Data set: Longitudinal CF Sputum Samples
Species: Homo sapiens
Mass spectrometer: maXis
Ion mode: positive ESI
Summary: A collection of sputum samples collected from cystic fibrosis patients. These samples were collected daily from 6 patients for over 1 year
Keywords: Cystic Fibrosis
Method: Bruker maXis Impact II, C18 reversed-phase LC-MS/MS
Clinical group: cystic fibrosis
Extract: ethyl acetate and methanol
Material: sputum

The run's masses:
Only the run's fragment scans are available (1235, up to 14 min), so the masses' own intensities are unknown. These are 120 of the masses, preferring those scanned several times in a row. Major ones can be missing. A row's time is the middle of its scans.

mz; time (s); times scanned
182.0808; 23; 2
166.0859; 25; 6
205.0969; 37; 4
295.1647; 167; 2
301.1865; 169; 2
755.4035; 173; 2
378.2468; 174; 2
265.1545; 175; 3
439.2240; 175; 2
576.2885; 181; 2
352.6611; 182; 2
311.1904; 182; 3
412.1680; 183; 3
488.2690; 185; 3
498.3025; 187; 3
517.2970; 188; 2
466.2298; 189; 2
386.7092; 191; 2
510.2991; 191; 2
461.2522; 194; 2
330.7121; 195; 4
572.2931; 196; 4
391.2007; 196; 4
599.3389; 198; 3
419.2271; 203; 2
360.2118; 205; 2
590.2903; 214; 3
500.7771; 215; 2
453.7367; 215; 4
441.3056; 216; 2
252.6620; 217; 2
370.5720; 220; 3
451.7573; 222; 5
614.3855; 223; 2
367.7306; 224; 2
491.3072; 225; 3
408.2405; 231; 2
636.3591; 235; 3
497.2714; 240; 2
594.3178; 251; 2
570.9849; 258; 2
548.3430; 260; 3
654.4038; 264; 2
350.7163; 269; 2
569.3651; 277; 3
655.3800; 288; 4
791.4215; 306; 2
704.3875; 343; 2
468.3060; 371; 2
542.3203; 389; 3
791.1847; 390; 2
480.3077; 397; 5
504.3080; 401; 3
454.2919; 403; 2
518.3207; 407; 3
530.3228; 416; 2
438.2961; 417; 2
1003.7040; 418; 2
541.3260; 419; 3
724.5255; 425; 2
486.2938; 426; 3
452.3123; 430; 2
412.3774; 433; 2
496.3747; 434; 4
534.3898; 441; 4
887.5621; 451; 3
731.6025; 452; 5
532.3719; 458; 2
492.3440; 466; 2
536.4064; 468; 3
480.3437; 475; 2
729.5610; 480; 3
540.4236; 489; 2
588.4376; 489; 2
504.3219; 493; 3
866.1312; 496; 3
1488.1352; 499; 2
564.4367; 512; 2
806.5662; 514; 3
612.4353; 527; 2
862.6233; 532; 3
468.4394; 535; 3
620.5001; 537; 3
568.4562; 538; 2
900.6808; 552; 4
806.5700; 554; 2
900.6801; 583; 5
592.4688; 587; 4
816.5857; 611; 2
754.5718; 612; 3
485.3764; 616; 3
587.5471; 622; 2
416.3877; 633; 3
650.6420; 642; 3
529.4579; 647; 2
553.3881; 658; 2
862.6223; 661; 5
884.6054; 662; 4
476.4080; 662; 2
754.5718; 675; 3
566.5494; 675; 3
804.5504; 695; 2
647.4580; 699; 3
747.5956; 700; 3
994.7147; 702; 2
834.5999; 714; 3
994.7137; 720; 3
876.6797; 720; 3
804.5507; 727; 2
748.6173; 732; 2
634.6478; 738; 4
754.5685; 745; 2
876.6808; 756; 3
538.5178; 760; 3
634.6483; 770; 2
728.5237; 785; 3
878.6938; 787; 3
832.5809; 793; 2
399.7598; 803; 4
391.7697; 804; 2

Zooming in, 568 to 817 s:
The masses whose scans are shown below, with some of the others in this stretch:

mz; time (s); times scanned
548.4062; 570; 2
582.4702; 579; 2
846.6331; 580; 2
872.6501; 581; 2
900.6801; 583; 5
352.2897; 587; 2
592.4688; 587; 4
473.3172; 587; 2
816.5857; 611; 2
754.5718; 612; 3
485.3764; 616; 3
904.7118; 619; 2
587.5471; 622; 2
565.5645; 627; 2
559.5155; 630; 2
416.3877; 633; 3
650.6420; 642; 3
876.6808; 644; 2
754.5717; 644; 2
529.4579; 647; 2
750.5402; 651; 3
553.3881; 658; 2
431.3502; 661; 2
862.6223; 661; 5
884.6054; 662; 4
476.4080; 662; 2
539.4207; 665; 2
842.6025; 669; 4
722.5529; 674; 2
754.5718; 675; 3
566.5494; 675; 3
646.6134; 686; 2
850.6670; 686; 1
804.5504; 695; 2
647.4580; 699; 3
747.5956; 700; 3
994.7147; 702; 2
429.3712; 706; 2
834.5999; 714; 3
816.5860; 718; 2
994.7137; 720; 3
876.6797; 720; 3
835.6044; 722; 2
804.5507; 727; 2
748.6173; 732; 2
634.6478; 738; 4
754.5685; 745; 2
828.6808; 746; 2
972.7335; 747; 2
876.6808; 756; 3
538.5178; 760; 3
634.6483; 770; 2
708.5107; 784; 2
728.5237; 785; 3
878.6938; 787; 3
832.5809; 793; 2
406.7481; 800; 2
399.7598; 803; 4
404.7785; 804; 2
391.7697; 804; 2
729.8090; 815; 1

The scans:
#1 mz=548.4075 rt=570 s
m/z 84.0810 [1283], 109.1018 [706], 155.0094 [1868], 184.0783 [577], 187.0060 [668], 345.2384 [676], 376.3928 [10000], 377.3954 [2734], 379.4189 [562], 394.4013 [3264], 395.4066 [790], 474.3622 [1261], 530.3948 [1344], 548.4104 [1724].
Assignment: Tentatively the lipid LPE O-24:2 (C29H58NO6P, [M+H]+). This scan alone may not settle the call. Confidence 0.62.
Annotated peaks: 84.0810 = C5H10N+; 109.1018 = C8H13+; 155.0094 = C3H8O5P+; 376.3928 = C26H50N+ (C3H9O6P lost); 530.3948 = C29H57NO5P+ (H2O lost); 548.4104 = C29H59NO6P+ (precursor)

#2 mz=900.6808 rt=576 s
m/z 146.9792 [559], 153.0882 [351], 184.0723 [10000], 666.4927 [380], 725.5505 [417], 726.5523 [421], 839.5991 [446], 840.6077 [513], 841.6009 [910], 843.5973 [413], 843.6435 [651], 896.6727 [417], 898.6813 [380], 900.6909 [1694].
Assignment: Probably PC O-46:8, C54H94NO7P, as [M+H]+. Confidence 0.74.

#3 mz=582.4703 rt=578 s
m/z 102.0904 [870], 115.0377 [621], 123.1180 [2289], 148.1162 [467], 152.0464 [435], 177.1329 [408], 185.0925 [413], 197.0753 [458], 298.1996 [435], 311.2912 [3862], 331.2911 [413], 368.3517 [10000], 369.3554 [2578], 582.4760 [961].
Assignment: Ion formula probably C34H64NO6+. This scan alone may not settle the call. Confidence 0.77.
Annotated peaks: 102.0904 = C5H12NO+; 298.1996 = C16H28NO4+; 368.3517 = C23H46NO2+; 582.4760 = C34H64NO6+ (precursor)

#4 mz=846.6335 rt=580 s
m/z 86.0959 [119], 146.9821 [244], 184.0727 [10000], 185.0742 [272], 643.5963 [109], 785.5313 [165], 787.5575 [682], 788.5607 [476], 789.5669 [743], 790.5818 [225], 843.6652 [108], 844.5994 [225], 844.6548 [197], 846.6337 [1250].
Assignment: Tentatively the lipid PC O-42:7 (C50H88NO7P, [M+H]+). This scan alone may not settle the call. Confidence 0.64.
Annotated peaks: 788.5607 = C46H79NO7P+ (C4H10 lost); 846.6337 = C50H89NO7P+ (precursor)

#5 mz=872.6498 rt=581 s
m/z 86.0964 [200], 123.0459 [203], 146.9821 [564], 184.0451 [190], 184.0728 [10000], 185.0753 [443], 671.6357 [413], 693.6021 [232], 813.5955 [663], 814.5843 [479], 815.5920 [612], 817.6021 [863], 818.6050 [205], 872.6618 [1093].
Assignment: Tentatively the lipid PC O-44:8 (C52H90NO7P, [M+H]+). This scan alone may not settle the call. Confidence 0.67.
Annotated peaks: 815.5920 = C49H84O7P+ (C3H7N lost)

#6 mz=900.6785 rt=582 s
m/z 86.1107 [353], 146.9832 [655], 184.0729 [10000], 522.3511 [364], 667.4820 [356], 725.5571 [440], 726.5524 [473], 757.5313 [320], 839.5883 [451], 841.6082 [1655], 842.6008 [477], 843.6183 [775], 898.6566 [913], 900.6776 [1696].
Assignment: Tentatively the lipid PC O-46:8 (C54H94NO7P, [M+H]+). This scan alone may not settle the call. Confidence 0.69.
Annotated peaks: 146.9832 = C4H4O4P+; 841.6082 = C51H86O7P+ (C3H9N lost); 842.6008 = C50H85NO7P+ (C4H10 lost); 900.6776 = C54H95NO7P+ (precursor)

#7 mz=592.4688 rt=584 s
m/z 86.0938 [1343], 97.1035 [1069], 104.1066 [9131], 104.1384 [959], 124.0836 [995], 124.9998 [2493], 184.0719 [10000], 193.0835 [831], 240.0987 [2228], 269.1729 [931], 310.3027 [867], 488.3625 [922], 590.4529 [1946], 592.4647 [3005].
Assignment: Ion formula C32H67NO6P+; adduct and structure open.

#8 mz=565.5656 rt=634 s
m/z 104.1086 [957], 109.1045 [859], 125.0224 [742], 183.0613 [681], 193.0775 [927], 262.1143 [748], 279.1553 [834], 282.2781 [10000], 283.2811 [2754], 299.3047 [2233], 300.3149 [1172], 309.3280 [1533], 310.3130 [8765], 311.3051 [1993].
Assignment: C36H73N2O2+; most likely C36H72N2O2 as [M+H]+. No structure assigned. Confidence 0.76.
Annotated peaks: 282.2781 = C18H36NO+; 299.3047 = C18H39N2O+; 311.3051 = C19H39N2O+
Possible structures for C36H72N2O2 [M+H]+ (probability): N-[2-(hexadecanoylamino)ethyl]octadecanamide, CCCCCCCCCCCCCCCCCC(=O)NCCNC(=O)CCCCCCCCCCCCCCC: 0.22; N-[4-(hexadecanoylamino)butyl]hexadecanamide, CCCCCCCCCCCCCCCC(=O)NCCCCNC(=O)CCCCCCCCCCCCCCC: 0.04; none of these: 0.74

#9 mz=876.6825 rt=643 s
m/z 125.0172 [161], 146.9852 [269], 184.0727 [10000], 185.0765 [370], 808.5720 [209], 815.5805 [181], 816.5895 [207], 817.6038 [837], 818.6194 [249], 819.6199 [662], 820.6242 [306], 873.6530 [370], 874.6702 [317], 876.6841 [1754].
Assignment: Lipid PC O-44:6 (C52H94NO7P, [M+H]+); chains and positions are not fixed. This scan alone may not settle the call. Confidence 0.93.

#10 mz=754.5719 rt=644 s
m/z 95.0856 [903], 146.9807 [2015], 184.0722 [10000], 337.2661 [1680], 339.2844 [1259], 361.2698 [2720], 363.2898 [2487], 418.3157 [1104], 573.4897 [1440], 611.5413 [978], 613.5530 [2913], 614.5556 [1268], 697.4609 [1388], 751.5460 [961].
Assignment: Ion formula probably C43H81NO7P+. Confidence 0.72. Class: Glycerophospholipids.
Annotated peaks: 95.0856 = C7H11+; 363.2898 = C23H39O3+; 573.4897 = C40H63NO+•; 611.5413 = C41H71O3+; 613.5530 = C41H73O3+ (C2H8NO4P lost)

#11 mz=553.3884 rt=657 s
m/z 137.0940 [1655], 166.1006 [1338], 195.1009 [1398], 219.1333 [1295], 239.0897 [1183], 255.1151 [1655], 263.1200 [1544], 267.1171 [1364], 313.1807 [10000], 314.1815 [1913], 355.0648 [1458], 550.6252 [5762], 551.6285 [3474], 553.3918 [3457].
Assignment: Ion formula probably C30H58NaO5S+. This scan alone may not settle the call.

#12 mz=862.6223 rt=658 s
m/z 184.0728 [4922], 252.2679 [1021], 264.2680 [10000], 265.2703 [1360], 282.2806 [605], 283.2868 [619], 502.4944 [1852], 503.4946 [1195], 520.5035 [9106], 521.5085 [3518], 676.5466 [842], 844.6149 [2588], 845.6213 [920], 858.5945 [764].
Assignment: Neutral losses: H2O to 844.6149.

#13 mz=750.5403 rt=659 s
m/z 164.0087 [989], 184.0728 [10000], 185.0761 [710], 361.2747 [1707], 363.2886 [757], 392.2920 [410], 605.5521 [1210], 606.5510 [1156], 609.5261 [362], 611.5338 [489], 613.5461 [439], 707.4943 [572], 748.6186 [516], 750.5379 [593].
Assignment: Ion formula C43H77NO7P+; adduct and structure open. This scan alone may not settle the call. Confidence 0.92.
Annotated peaks: 363.2886 = C23H39O3+; 392.2920 = C20H43NO4P+; 605.5521 = C42H71NO+•; 750.5379 = C43H77NO7P+ (precursor)

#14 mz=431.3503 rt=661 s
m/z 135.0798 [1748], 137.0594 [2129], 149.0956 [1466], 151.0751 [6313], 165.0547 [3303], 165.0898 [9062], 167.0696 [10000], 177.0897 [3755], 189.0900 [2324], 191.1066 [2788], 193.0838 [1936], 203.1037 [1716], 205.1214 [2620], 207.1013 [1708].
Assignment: Ion formula probably C28H47O3+. This scan alone may not settle the call. Confidence 0.79.
Annotated peaks: 135.0798 = C9H11O+; 137.0594 = C8H9O2+; 149.0956 = C10H13O+; 151.0751 = C9H11O2+; 165.0547 = C9H9O3+; 165.0898 = C10H13O2+; 167.0696 = C9H11O3+; 177.0897 = C11H13O2+; 189.0900 = C12H13O2+; 191.1066 = C12H15O2+; 205.1214 = C13H17O2+; 207.1013 = C12H15O3+

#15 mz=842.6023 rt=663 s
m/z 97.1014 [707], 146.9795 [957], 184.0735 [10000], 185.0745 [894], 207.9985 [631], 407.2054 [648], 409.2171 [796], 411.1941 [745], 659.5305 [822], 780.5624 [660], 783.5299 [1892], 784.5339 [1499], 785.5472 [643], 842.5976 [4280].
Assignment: Ion formula probably C48H86NNaO7P+. This ion alone may not settle the call. Confidence 0.90.
Annotated peaks: 97.1014 = C7H13+; 207.9985 = C3H8NNaO6P+; 780.5624 = C46H80NNaO5P+ (C2H6O2 lost); 783.5299 = C45H77NaO7P+ (C3H9N lost); 784.5339 = C45H78NaO7P+•; 842.5976 = C48H86NNaO7P+ (precursor)

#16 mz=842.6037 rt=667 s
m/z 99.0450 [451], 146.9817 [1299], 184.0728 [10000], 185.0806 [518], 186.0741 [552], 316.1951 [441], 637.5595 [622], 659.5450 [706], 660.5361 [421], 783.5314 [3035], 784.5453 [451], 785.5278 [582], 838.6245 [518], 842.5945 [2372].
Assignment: Ion formula probably C48H86NNaO7P+. This ion alone may not settle the call. Confidence 0.73.
Annotated peaks: 146.9817 = C2H5NaO4P+; 185.0806 = C9H13O4+; 186.0741 = C6H13NNaO4+; 783.5314 = C45H77NaO7P+ (C3H9N lost); 842.5945 = C48H86NNaO7P+ (precursor)

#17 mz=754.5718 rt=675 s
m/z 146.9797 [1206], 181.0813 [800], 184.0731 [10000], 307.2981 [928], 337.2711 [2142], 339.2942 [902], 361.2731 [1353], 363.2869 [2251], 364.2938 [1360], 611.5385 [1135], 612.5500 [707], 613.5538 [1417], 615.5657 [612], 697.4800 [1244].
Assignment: Ion formula probably C43H81NO7P+. Confidence 0.72.
Annotated peaks: 307.2981 = C21H39O+; 361.2731 = C23H37O3+; 611.5385 = C41H71O3+; 613.5538 = C41H73O3+ (C2H8NO4P lost)

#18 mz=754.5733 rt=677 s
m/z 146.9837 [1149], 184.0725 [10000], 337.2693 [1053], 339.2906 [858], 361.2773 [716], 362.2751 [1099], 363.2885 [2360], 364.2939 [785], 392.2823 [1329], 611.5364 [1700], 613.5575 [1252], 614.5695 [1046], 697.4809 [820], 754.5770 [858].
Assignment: Ion formula probably C43H81NO7P+. Confidence 0.74. Class: Glycerophospholipids.
Annotated peaks: 146.9837 = C4H4O4P+; 363.2885 = C23H39O3+; 611.5364 = C41H71O3+; 754.5770 = C43H81NO7P+ (precursor)

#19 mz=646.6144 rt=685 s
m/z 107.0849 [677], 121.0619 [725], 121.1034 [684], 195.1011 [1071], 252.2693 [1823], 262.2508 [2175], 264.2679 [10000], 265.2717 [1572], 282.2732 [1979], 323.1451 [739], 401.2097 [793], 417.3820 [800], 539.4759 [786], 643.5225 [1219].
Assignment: C42H80NO3+; most likely C42H79NO3 as [M+H]+. No structure assigned. Confidence 0.90. Class: Sphingolipids. This scan alone may not settle the call.
Annotated peaks: 107.0849 = C8H11+; 195.1011 = C11H15O3+; 264.2679 = C18H34N+

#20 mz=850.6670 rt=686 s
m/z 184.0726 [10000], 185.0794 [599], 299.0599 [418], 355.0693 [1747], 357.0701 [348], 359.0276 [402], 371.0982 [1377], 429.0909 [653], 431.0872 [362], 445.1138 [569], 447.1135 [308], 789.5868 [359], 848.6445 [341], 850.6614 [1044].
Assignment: Lipid: PC O-42:5 (C50H92NO7P, [M+H]+).

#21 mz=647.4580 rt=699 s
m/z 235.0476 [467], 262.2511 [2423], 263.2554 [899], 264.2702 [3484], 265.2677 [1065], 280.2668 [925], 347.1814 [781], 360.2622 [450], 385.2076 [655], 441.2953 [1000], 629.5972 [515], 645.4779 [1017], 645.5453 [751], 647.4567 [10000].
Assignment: Ion formula C42H64O3P+; adduct and structure open. This scan alone may not settle the call.

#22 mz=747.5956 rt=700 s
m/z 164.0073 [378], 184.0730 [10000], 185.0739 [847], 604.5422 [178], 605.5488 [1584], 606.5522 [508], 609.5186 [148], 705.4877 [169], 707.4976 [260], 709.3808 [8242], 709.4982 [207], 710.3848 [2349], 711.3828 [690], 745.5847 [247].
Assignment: Ion formula probably C41H84N2O7P+.
Annotated peaks: 605.5488 = C39H73O4+

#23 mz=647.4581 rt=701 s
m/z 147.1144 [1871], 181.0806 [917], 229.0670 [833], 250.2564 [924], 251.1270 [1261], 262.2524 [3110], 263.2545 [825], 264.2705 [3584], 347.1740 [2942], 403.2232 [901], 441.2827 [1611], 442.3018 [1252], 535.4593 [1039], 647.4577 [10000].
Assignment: Ion formula C42H64O3P+; adduct and structure open. This scan alone may not settle the call.

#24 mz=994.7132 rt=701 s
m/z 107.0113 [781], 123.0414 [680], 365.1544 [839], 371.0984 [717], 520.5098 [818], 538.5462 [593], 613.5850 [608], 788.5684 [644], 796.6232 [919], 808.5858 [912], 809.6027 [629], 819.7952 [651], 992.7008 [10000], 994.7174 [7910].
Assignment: Ion formula C54H101NNaO13+; adduct and structure open. This ion alone may not settle the call.

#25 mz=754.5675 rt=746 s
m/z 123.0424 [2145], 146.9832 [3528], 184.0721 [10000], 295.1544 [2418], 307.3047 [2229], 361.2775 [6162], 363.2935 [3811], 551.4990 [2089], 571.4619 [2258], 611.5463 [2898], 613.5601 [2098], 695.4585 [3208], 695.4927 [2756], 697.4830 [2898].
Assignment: Neutral losses: C3H9N to 695.4927.

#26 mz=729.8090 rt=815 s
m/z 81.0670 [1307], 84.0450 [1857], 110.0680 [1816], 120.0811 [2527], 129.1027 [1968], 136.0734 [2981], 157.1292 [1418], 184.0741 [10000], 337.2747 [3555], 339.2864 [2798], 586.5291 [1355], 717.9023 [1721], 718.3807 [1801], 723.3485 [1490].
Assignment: Low-mass fragments fit 129.1027 C6H13N2O+, 120.0811 C8H10N+. Often a marker: 120.0811 (phenylalanine immonium); isomers are possible.

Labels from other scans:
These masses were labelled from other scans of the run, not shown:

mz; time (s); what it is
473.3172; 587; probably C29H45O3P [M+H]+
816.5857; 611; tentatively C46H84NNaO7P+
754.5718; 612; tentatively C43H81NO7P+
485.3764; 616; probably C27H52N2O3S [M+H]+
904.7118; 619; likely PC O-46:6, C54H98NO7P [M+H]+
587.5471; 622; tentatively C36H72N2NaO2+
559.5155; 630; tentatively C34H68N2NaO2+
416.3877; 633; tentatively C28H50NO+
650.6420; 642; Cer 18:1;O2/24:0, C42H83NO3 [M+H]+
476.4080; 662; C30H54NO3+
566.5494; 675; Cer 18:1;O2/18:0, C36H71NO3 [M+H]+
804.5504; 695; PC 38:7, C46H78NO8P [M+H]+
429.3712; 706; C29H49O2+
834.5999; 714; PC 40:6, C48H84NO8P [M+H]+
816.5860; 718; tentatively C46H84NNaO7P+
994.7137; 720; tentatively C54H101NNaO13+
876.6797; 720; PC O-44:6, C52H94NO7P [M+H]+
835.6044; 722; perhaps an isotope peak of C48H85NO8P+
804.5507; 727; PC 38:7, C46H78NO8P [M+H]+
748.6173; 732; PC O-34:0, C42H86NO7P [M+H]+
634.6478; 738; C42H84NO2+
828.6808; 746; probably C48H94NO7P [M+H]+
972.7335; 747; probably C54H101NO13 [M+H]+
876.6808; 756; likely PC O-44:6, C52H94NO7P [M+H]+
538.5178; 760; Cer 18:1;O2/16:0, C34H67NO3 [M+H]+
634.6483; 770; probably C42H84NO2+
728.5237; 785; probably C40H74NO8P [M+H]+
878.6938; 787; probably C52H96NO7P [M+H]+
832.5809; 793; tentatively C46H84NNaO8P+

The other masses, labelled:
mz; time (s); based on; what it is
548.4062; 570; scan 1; tentatively LPE O-24:2, C29H58NO6P [M+H]+
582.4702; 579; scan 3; tentatively C34H64NO6+
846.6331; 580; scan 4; tentatively PC O-42:7, C50H88NO7P [M+H]+
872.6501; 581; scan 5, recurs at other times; tentatively PC O-44:8, C52H90NO7P [M+H]+ (perhaps background, or a peak's tail)
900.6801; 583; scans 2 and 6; likely PC O-46:8, C54H94NO7P [M+H]+
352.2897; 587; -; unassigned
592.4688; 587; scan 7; probably C32H67NO6P+
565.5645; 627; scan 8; probably C36H72N2O2 [M+H]+
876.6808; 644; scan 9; likely PC O-44:6, C52H94NO7P [M+H]+
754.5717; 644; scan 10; tentatively C43H81NO7P+
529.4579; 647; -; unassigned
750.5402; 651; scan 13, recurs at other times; probably C43H77NO7P+ (perhaps background, or a peak's tail)
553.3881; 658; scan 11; tentatively C30H58NaO5S+
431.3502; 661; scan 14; tentatively C28H47O3+
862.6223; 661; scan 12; unassigned
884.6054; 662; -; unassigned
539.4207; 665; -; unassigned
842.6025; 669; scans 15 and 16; tentatively C48H86NNaO7P+
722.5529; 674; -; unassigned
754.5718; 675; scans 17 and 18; tentatively C43H81NO7P+
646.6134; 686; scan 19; probably C42H79NO3 [M+H]+
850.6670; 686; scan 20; PC O-42:5, C50H92NO7P [M+H]+
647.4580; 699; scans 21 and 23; probably C42H64O3P+
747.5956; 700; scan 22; tentatively C41H84N2O7P+
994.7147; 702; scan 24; probably C54H101NNaO13+
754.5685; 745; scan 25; unassigned
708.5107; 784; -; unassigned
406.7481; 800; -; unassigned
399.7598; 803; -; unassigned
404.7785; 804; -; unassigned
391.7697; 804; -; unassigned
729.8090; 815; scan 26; unassigned